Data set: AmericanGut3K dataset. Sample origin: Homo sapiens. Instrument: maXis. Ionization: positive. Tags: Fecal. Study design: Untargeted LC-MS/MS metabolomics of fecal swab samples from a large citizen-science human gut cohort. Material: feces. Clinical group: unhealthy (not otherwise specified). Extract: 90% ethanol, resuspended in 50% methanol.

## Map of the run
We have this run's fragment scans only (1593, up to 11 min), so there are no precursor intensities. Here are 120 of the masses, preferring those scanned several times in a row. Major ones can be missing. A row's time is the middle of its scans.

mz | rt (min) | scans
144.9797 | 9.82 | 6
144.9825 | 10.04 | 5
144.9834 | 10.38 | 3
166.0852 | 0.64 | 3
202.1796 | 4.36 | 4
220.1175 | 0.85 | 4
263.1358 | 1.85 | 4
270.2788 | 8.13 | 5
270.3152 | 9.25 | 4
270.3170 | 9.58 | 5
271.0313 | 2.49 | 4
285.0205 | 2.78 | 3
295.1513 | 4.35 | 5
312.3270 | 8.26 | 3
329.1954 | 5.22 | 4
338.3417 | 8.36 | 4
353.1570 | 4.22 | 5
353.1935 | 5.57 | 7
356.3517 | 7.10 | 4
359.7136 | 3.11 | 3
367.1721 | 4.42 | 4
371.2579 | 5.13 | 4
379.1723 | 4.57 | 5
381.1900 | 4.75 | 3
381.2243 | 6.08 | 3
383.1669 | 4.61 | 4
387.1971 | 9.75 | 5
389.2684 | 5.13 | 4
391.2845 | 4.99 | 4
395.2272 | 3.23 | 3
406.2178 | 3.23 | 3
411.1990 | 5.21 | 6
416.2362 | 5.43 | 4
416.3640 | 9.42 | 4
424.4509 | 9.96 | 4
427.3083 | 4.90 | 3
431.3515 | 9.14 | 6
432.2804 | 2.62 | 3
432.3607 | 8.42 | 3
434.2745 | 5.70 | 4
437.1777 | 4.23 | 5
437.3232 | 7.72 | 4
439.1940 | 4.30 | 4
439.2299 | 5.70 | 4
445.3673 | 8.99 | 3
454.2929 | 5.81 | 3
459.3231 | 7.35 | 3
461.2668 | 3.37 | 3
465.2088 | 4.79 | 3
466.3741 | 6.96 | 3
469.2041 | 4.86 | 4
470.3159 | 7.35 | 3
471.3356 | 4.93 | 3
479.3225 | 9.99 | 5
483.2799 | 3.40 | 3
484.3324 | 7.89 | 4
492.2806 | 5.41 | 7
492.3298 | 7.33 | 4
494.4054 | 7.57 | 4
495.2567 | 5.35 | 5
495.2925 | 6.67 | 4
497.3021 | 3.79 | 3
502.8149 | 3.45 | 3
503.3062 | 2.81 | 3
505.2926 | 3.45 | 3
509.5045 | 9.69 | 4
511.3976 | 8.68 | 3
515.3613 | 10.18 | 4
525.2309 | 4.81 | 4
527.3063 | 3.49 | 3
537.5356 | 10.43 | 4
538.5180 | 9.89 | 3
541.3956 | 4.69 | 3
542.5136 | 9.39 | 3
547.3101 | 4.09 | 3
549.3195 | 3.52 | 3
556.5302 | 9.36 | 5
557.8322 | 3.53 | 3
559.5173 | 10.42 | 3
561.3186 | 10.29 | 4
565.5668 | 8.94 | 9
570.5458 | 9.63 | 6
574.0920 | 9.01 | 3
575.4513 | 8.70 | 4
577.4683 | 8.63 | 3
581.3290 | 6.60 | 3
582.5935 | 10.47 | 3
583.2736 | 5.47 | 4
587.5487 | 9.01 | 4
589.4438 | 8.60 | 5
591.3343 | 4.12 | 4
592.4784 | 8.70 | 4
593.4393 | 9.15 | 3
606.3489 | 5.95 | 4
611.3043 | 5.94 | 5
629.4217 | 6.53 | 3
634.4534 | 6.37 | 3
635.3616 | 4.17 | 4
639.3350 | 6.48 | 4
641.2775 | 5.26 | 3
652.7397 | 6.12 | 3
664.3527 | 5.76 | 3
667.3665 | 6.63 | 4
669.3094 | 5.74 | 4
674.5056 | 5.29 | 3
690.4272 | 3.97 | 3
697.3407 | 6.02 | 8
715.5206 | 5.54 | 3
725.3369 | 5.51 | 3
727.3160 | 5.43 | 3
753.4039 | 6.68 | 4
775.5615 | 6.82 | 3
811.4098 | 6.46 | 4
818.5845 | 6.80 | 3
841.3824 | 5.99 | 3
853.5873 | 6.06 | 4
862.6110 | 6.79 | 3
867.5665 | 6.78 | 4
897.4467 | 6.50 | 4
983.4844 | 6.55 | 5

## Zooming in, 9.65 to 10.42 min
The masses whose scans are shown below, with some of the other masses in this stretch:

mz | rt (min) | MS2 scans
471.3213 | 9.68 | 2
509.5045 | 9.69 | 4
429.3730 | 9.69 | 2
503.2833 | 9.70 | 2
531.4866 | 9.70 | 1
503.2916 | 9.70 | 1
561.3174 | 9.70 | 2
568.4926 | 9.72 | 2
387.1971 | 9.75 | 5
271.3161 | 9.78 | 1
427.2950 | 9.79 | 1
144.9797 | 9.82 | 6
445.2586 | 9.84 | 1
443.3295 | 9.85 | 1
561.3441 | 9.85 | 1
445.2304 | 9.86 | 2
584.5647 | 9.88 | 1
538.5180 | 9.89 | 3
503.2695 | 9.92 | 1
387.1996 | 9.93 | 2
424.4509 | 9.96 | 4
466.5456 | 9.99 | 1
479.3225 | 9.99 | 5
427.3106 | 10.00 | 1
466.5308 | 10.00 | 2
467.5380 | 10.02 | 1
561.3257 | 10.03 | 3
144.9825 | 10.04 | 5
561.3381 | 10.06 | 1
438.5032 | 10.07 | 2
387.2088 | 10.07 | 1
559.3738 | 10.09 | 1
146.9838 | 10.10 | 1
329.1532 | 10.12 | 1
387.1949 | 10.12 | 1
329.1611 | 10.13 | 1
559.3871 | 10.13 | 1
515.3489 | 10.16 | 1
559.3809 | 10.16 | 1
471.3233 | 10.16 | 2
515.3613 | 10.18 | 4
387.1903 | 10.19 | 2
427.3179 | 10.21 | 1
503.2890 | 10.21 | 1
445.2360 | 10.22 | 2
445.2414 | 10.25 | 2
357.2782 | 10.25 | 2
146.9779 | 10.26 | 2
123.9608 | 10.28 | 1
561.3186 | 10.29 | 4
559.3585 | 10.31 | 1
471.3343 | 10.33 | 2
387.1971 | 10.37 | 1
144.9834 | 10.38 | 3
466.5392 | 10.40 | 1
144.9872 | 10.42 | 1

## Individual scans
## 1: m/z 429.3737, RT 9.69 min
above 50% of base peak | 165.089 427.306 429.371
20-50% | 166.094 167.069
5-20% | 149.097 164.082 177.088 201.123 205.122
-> Composition C29H49O2+; not identified further. Much of the strong signal is not assigned to this ion.

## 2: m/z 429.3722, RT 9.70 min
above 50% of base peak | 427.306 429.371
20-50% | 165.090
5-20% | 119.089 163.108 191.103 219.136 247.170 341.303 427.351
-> Ion formula probably C29H49O2+.

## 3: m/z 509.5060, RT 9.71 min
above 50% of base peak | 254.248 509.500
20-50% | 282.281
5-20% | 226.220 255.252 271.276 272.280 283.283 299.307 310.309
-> Ion formula probably C32H65N2O2+. A better scan would help confirm this.

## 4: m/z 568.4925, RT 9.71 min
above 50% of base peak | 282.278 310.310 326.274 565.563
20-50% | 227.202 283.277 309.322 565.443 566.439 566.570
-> Ion formula probably C34H66NO5+. Much of the strong signal is not assigned to this ion.

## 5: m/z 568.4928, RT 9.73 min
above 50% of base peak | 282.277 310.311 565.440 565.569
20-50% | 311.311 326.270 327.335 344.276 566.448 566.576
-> Ion formula probably C34H66NO5+. Much of the strong signal is not assigned to this ion.

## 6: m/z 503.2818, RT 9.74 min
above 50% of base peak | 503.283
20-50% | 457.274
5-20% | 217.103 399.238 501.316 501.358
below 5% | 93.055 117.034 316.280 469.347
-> Mass differences fit CH2O2 to 457.274. Low-mass fragments fit 93.055 C3H9O3+.

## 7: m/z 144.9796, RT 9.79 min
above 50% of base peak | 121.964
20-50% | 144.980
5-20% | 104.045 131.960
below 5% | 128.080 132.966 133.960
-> Likely inorganic or metal-containing ion. Confidence 0.80.

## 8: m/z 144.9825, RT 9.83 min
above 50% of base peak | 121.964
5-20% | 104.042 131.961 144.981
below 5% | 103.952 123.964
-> Likely inorganic or metal-containing ion. Confidence 0.80.

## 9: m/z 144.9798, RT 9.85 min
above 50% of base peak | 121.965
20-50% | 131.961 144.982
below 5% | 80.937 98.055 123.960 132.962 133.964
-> Likely inorganic or metal-containing ion. Confidence 0.80.

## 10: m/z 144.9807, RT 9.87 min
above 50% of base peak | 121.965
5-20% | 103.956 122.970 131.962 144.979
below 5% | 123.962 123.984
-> Likely inorganic or metal-containing ion. Confidence 0.80.

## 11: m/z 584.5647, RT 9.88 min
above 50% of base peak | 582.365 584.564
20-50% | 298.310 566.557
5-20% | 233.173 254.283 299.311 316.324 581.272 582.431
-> Ion formula probably C36H74NO4+. A better scan would help confirm this.

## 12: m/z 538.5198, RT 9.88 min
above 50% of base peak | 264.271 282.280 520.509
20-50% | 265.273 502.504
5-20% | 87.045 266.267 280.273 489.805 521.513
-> Composition C34H68NO3+; not identified further.

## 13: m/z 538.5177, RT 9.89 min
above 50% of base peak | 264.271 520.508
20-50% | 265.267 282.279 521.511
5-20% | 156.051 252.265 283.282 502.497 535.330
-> Composition C34H68NO3+; not identified further. A better scan would help confirm this.

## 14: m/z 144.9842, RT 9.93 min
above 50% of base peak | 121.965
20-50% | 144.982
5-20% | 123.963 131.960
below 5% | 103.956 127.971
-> Likely inorganic or metal-containing ion. A better scan would help confirm this. Confidence 0.63.

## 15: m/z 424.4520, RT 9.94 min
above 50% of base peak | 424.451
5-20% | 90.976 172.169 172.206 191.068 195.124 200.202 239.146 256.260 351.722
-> Ion formula probably C28H58NO+. A better scan would help confirm this.

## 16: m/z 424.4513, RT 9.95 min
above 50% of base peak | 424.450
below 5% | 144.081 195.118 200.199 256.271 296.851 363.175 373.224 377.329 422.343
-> Ion formula probably C28H58NO+.

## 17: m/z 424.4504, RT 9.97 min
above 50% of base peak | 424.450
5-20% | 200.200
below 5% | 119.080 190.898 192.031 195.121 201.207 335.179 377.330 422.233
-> Ion formula probably C28H58NO+.

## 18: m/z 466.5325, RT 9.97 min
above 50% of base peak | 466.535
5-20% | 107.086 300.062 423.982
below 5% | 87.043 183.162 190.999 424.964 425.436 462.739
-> Ion formula probably C32H68N+. A better scan would help confirm this.

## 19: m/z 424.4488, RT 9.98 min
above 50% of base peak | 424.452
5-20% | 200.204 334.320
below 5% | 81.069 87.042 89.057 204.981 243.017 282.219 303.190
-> Ion formula probably C28H58NO+. A better scan would help confirm this.

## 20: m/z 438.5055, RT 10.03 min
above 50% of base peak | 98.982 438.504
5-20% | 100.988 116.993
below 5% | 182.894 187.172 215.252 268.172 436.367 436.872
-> Likely inorganic or metal-containing ion. Confidence 0.80.

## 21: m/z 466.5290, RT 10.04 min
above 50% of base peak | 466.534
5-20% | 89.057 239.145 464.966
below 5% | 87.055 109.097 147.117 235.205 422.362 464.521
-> Low-mass fragments fit 147.117 C11H15+, 87.055 C3H7N2O+.

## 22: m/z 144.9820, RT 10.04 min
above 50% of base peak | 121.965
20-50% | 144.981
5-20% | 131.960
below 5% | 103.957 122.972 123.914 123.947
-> Likely inorganic or metal-containing ion. Confidence 0.80.

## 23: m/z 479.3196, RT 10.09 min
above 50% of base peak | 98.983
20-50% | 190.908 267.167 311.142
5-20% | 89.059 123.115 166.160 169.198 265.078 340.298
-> Ion formula probably C28H47O4S+. A better scan would help confirm this.

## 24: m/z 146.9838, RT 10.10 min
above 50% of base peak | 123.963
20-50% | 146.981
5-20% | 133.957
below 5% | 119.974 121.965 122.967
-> Likely inorganic or metal-containing ion. Confidence 0.80.

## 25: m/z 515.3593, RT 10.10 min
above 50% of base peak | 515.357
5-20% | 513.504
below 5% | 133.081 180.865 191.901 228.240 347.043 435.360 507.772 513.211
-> Ion formula probably C28H51O8+. A better scan would help confirm this.

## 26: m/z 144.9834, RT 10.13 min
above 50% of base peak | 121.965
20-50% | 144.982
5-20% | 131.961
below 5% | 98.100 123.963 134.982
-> Ion formula probably C5H2N2NaS+. This spectrum alone may not be enough to confirm it. Much of the strong signal is not assigned to this ion.

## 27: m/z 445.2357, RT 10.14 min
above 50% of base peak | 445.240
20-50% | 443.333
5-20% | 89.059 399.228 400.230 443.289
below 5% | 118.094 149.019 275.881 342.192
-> Mass differences fit CH2O2 to 399.228. Low-mass fragments fit 89.059 C4H9O2+.

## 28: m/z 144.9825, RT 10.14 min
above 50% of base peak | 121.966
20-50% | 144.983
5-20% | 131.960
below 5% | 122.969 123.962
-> Likely inorganic or metal-containing ion. Confidence 0.80.

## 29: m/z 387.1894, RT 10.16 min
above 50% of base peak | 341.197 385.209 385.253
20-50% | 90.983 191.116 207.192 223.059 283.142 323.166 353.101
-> Ion formula probably C21H27N2O5+. A better scan would help confirm this.

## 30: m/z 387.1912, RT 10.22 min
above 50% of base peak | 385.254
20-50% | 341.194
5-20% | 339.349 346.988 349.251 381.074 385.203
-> Ion formula probably C21H27N2O5+. A better scan would help confirm this.

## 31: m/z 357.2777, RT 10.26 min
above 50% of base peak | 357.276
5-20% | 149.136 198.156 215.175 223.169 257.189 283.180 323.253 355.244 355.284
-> Composition C24H37O2+; not identified further. A better scan would help confirm this.

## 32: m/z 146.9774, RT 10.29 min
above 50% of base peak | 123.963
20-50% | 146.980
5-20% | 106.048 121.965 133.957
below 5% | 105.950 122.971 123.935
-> Likely inorganic or metal-containing ion. Confidence 0.80.

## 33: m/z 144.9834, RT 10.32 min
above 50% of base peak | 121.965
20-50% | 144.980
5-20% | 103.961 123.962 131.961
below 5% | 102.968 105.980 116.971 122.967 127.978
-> Likely inorganic or metal-containing ion. Confidence 0.80.

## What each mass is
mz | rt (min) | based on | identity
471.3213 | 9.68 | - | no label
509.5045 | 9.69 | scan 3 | tentatively C32H65N2O2+
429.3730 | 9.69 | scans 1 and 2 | probably C29H49O2+ (the spectrum may be mixed)
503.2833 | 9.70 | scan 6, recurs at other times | no label (perhaps background, or a peak's tail)
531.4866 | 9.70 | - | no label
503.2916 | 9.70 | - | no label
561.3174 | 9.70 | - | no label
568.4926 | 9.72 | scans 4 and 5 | tentatively C34H66NO5+ (the spectrum may be mixed)
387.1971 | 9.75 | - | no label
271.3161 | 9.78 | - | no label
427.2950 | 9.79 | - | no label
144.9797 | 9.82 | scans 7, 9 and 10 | probably an inorganic or metal-containing ion
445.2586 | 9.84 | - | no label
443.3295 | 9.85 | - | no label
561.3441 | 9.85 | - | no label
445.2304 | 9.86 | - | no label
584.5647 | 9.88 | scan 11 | tentatively C36H74NO4+
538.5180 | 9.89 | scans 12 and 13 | probably C34H68NO3+
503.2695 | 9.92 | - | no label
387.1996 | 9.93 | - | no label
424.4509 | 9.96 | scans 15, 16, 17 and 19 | tentatively C28H58NO+
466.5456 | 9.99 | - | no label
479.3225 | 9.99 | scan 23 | tentatively C28H47O4S+
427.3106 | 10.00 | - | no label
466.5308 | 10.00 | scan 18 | tentatively C32H68N+
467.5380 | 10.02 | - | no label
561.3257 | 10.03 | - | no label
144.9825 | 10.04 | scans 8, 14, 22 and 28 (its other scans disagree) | probably an inorganic or metal-containing ion
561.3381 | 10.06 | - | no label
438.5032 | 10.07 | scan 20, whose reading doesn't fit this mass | no label
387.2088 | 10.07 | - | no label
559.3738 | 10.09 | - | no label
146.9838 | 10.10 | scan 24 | probably an inorganic or metal-containing ion
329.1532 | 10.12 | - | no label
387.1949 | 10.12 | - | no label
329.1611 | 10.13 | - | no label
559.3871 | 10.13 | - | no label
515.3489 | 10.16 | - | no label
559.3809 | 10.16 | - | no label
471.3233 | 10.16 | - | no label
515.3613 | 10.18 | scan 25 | tentatively C28H51O8+
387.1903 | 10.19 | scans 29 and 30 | tentatively C21H27N2O5+
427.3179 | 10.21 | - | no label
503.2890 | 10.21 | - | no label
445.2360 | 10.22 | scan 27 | no label
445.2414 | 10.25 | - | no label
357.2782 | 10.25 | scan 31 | probably C24H37O2+
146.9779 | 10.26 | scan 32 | probably an inorganic or metal-containing ion
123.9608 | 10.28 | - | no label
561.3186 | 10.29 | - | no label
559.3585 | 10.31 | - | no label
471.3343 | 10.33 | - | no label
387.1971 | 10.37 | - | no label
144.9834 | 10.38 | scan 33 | probably an inorganic or metal-containing ion
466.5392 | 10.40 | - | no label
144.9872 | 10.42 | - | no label